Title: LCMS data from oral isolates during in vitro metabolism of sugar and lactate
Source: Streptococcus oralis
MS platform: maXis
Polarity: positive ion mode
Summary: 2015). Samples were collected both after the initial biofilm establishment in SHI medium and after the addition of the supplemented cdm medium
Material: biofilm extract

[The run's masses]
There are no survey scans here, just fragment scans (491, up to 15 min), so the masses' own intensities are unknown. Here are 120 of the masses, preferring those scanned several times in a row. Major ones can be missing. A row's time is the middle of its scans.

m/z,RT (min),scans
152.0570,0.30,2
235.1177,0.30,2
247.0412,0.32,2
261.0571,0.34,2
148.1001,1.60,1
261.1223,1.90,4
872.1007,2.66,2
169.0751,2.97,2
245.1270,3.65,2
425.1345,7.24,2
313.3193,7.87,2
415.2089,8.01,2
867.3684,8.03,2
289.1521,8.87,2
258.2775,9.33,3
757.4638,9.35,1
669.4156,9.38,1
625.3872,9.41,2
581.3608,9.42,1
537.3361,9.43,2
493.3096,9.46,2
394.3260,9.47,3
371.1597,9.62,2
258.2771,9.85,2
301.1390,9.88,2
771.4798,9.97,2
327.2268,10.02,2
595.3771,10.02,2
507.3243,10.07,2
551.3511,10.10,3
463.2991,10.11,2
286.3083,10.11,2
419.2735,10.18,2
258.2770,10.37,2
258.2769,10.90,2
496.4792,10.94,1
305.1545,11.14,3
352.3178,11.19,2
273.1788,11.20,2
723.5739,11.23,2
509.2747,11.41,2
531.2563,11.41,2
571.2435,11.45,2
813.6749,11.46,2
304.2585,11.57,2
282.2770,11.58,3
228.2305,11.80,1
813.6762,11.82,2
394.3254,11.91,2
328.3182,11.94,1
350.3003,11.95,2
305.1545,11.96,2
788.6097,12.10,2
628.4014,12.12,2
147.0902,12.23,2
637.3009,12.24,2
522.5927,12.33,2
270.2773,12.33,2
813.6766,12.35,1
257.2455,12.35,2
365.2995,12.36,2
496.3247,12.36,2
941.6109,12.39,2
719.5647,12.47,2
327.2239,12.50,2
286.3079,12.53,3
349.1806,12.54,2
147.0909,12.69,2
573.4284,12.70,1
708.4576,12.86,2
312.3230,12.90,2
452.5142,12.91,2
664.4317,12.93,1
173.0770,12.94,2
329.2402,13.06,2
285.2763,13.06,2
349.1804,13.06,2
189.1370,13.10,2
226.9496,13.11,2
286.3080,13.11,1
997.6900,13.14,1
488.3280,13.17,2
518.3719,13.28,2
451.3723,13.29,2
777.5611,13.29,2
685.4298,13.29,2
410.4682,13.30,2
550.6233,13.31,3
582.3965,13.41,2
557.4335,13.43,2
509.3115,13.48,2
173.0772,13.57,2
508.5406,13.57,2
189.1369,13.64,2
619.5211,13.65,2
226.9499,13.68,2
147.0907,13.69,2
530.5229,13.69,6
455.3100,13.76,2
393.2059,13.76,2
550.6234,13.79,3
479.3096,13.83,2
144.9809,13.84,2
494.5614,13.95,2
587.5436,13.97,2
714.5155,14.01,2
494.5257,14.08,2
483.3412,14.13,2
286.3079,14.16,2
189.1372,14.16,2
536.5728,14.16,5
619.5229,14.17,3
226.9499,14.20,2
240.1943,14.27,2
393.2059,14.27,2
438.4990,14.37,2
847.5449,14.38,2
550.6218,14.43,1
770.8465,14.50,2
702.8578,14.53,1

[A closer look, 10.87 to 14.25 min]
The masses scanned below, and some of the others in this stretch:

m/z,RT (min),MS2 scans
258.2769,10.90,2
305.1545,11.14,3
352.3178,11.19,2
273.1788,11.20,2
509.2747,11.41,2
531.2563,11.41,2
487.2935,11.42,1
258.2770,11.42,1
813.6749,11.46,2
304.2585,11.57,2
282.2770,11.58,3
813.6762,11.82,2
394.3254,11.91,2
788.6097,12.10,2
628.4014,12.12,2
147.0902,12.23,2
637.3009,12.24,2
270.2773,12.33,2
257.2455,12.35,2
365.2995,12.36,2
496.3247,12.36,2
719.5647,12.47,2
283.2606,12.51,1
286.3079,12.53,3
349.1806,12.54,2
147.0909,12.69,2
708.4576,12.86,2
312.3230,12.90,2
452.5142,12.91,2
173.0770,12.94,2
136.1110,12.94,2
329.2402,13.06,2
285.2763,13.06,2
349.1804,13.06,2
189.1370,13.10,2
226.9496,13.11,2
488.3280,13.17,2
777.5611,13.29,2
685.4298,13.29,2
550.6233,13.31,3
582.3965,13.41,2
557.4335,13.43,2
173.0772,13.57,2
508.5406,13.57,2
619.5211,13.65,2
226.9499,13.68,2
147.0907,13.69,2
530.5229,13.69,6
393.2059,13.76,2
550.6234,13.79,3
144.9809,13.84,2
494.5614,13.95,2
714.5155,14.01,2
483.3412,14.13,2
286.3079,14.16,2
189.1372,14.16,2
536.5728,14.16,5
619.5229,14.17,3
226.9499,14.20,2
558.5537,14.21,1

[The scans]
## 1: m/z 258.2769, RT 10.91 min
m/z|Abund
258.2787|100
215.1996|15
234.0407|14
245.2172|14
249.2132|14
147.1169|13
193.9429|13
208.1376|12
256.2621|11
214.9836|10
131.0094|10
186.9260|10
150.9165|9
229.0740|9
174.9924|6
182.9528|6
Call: Best ion formula, uncertain: C16H36NO+. This scan alone may not settle the call.

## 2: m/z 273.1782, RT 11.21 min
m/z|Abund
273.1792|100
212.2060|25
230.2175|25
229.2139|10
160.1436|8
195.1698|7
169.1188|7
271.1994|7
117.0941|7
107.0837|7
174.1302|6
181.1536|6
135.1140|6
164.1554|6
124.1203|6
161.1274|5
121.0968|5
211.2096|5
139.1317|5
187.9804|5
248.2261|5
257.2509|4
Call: No confident match or formula.

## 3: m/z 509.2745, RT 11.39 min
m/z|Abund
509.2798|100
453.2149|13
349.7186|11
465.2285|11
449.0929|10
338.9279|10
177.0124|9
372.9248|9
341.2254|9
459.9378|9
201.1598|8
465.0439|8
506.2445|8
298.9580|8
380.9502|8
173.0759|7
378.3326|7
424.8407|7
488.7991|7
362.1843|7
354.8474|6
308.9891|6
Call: Best ion formula, uncertain: C29H43NaO4P+. Another ion of the same compound would help confirm this.

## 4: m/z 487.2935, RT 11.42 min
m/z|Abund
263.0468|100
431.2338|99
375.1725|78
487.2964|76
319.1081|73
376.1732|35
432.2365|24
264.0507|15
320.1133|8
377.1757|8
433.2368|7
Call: Tentatively CC(C)(C)c1cc2c(c(C(C)(C)C)c1)OP(=O)(O)Oc1c(cc(C(C)(C)C)cc1C(C)(C)C)C2 (C29H43O4P, [M+H]+). Likely class: Organic phosphoric acids and derivatives.
Candidates for C29H43O4P [M+H]+, with the chance of each: 55% CC(C)(C)c1cc2c(c(C(C)(C)C)c1)OP(=O)(O)Oc1c(cc(C(C)(C)C)cc1C(C)(C)C)C2; 3% COP1(=O)Oc2c(cc(C(C)(C)C)cc2C(C)(C)C)-c2cc(C(C)(C)C)cc(C(C)(C)C)c2O1; 3% CC(C)(C)c1cc(C(C)(C)C)c2cc1Cc1cc(c(C(C)(C)C)cc1C(C)(C)C)OP(=O)(O)O2; 39% not listed

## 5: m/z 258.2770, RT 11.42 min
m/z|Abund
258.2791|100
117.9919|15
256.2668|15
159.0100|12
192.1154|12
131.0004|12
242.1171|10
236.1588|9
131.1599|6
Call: Best ion formula, uncertain: C16H36NO+. This scan alone may not settle the call.

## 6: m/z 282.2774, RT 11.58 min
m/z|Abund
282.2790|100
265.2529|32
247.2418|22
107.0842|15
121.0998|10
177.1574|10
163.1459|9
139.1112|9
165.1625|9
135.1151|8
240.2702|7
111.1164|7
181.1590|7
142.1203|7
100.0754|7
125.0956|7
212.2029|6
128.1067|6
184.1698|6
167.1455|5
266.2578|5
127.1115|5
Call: Likely the lipid FA 18:1 amide (C18H35NO, [M+H]+).

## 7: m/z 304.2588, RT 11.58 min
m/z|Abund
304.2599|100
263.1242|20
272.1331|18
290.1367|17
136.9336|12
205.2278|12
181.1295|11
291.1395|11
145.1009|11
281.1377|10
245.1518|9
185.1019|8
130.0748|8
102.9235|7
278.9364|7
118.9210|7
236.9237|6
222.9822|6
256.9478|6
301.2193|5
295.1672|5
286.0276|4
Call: Elutes with scan 6, and the two masses fit one molecule, C18H35NO, as [M+H]+ there and [M+Na]+ here. The ion is then C18H35NNaO+.

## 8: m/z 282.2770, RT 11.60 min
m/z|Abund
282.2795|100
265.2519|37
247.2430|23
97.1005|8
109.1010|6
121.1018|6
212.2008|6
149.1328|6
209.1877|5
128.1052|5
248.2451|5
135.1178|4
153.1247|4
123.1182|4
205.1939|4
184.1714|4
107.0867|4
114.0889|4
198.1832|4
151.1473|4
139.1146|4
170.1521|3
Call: Likely formula C18H35NO ([M+H]+, ion C18H36NO+). This scan alone may not settle the call.

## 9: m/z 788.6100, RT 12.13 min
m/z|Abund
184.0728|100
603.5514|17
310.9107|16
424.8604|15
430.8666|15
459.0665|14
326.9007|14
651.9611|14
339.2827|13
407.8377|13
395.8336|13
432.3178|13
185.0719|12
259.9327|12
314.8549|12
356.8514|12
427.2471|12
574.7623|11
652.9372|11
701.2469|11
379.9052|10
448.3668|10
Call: Best ion formula, uncertain: C44H87NO8P+. This scan alone may not settle the call.

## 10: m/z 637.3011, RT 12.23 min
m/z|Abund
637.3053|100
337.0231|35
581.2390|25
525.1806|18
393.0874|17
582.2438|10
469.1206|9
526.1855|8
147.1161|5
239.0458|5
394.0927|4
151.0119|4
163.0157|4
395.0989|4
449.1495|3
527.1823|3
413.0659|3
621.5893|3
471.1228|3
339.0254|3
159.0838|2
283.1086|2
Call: Precursor loses C4H8 to 581.2390. Fragment formulas: 581.2390 C29H43O8P2+, 525.1806 C25H35O8P2+, 469.1206 C21H27O8P2+, 395.0989 C15H25O8P2+, 393.0874 C15H23O8P2+, 147.1161 C11H15+. Best ion formula, uncertain: C33H51O8P2+.
Candidates for C33H50O8P2 [M+H]+, with the chance of each: 47% CC(C)(C)c1ccc(OP2(=O)OCC3(CO2)COP(=O)(Oc2ccc(C(C)(C)C)cc2C(C)(C)C)OC3)c(C(C)(C)C)c1; 53% not listed

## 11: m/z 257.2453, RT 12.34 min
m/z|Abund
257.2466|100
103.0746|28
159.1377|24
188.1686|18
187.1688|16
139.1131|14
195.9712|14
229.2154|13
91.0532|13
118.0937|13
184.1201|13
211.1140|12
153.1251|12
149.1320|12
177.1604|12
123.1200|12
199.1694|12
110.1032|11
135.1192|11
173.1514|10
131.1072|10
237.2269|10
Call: The ion is C16H33O2+. This scan alone may not settle the call.

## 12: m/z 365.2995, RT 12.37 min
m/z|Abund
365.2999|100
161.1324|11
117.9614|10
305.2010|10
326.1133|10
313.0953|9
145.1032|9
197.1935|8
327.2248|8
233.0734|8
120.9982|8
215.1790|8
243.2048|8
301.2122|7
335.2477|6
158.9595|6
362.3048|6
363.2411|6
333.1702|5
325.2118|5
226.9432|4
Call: Best ion formula, uncertain: C21H42NaO3+. Another ion of the same compound would help confirm this.

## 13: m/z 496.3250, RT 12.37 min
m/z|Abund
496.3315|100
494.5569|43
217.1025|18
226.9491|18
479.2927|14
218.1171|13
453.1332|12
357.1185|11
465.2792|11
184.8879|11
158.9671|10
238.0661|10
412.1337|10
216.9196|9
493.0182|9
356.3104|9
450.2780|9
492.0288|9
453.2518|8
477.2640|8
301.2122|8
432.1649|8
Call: Precursor loses NH3 to 479.2927, CH5N to 465.2792, C2H6O to 450.2780.

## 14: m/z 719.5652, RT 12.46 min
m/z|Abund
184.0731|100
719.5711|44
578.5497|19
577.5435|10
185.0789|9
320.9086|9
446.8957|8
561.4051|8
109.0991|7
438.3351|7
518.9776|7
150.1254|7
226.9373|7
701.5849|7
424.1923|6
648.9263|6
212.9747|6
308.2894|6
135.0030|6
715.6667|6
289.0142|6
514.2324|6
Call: Best ion formula, uncertain: C39H80N2O7P+. Another ion of the same compound would help confirm this.

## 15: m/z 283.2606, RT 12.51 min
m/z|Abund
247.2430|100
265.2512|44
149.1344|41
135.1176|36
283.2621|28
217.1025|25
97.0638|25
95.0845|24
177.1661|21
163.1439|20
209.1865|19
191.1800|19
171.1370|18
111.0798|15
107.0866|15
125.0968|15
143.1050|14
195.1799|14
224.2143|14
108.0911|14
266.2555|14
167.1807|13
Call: Not annotated.

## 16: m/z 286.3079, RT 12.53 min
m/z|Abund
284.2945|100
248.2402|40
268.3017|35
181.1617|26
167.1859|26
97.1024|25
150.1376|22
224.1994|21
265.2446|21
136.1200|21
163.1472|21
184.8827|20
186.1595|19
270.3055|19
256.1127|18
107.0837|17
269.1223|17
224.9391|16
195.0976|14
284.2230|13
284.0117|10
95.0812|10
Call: Best ion formula, uncertain: C18H40NO+. This scan alone may not settle the call.

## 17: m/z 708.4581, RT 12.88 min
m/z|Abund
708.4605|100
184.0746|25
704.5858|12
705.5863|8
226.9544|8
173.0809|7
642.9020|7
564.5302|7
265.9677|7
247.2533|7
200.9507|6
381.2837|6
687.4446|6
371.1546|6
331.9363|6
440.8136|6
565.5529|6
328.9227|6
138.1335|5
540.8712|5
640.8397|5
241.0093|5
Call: Best ion formula, uncertain: C39H67NO8P+. This scan alone may not settle the call.

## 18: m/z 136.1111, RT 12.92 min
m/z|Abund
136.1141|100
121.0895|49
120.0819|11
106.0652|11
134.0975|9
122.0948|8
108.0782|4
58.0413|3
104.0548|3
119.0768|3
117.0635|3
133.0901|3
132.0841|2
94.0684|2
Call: Candidate ion formulas, none certain: C9H14N+ 0.53. The first would be C9H13N as [M+H]+. Under C9H14N+: fragments: 120.0819 C8H10N+, 106.0652 C7H8N+.

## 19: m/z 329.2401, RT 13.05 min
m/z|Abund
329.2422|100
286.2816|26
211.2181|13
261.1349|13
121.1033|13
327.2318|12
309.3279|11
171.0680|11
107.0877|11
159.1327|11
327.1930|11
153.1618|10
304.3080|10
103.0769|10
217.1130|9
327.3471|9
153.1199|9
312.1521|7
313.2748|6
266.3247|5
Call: Low-mass fragments fit 153.1618 C11H21+, 103.0769 C5H11O2+.

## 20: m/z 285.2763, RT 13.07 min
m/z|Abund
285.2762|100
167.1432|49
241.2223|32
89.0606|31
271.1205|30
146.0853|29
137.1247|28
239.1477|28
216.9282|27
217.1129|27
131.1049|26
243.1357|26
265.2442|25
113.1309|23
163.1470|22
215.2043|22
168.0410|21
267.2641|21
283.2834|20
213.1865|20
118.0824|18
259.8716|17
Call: Precursor loses H2O to 267.2641. Best ion formula, uncertain: C18H37O2+. This scan alone may not settle the call. Much of the strong signal is not assigned to this ion.

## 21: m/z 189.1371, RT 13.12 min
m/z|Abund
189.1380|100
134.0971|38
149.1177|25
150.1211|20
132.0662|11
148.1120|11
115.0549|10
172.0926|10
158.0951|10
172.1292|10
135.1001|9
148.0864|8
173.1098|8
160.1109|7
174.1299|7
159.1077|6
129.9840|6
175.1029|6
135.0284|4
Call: Precursor loses CH5N to 158.0951. The ion is C12H17N2+. This scan alone may not settle the call.

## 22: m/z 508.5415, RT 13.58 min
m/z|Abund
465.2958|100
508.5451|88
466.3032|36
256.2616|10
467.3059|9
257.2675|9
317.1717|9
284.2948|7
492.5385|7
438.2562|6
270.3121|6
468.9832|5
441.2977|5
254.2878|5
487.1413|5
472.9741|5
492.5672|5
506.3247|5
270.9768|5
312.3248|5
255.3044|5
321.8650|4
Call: Best ion formula, uncertain: C34H70NO+. This scan alone may not settle the call. Much of the strong signal is not assigned to this ion.

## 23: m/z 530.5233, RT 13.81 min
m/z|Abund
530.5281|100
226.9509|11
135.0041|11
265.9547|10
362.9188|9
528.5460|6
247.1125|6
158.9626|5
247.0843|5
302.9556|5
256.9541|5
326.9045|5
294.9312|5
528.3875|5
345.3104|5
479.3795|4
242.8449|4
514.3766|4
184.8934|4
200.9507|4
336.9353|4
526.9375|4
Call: Best ion formula, uncertain: C34H69NNaO+. Another ion of the same compound would help confirm this.

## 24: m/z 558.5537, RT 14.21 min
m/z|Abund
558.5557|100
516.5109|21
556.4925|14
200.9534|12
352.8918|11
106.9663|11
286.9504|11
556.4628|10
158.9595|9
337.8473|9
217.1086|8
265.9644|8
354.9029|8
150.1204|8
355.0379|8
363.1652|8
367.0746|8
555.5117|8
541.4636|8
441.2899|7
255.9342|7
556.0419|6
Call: Best ion formula, uncertain: C36H73NNaO+. Another ion of the same compound would help confirm this.

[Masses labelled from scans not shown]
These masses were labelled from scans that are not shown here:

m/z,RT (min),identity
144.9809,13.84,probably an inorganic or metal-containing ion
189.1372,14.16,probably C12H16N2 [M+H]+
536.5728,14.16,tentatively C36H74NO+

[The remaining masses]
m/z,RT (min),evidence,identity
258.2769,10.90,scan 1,tentatively C16H36NO+
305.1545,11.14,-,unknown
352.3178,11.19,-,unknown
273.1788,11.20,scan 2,unknown
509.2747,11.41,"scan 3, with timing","probably [M+Na]+ of the molecule that gives 487.2935 (C29H43O4P), usually a lab contaminant"
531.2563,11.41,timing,"probably [M+2Na-H]+ of the molecule that gives 487.2935 (C29H43O4P), usually a lab contaminant"
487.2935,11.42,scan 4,"tentatively CC(C)(C)c1cc2c(c(C(C)(C)C)c1)OP(=O)(O)Oc1c(cc(C(C)(C)C)cc1C(C)(C)C)C2, C29H43O4P [M+H]+, usually a lab contaminant"
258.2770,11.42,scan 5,tentatively C16H36NO+
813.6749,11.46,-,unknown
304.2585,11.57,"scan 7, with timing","probably [M+Na]+ of the molecule that gives 282.2770 (likely FA 18:1 amide), usually a lab contaminant"
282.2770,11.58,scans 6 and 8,"likely FA 18:1 amide, C18H35NO [M+H]+, usually a lab contaminant"
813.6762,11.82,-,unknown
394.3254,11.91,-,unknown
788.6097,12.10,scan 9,tentatively C44H87NO8P+
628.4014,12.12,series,"likely an ethoxylated polymer, in a series with steps of C2H4O"
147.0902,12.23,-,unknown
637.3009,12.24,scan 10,tentatively C33H51O8P2+
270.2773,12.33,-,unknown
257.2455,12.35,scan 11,probably C16H33O2+
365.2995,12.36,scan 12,tentatively C21H42NaO3+
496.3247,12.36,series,"likely an ethoxylated polymer, in a series with steps of C2H4O"
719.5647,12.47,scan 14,tentatively C39H80N2O7P+
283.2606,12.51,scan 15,unknown
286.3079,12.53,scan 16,tentatively C18H40NO+
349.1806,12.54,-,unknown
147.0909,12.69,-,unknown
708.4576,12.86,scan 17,tentatively C39H67NO8P+
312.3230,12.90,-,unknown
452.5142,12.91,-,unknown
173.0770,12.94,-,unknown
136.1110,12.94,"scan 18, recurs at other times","unknown (perhaps background, or a peak's tail)"
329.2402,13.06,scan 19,unknown
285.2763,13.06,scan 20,tentatively C18H37O2+ (the spectrum may be mixed)
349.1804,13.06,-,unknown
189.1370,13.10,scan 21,probably C12H17N2+
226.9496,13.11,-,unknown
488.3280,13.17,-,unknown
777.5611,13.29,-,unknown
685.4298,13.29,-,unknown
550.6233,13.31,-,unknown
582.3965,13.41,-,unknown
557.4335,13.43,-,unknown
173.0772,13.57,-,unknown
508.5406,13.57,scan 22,tentatively C34H70NO+ (the spectrum may be mixed)
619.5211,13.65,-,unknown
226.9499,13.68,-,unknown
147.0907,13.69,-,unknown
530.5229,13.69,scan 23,tentatively C34H69NNaO+
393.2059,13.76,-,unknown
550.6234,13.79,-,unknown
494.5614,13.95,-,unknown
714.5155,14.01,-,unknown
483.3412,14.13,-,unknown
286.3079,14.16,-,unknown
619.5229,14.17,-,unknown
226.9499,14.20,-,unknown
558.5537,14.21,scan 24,tentatively C36H73NNaO+

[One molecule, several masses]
- At 11.42 min, 3 masses probably come from one molecule, tentatively CC(C)(C)c1cc2c(c(C(C)(C)C)c1)OP(=O)(O)Oc1c(cc(C(C)(C)C)cc1C(C)(C)C)C2 (C29H43O4P), usually a lab contaminant: 487.2935 [M+H]+, 509.2747 [M+Na]+ and 531.2563 [M+2Na-H]+.
- At 11.58 min, 2 masses probably come from one molecule, likely FA 18:1 amide (C18H35NO), usually a lab contaminant: 282.2770 [M+H]+ and 304.2585 [M+Na]+.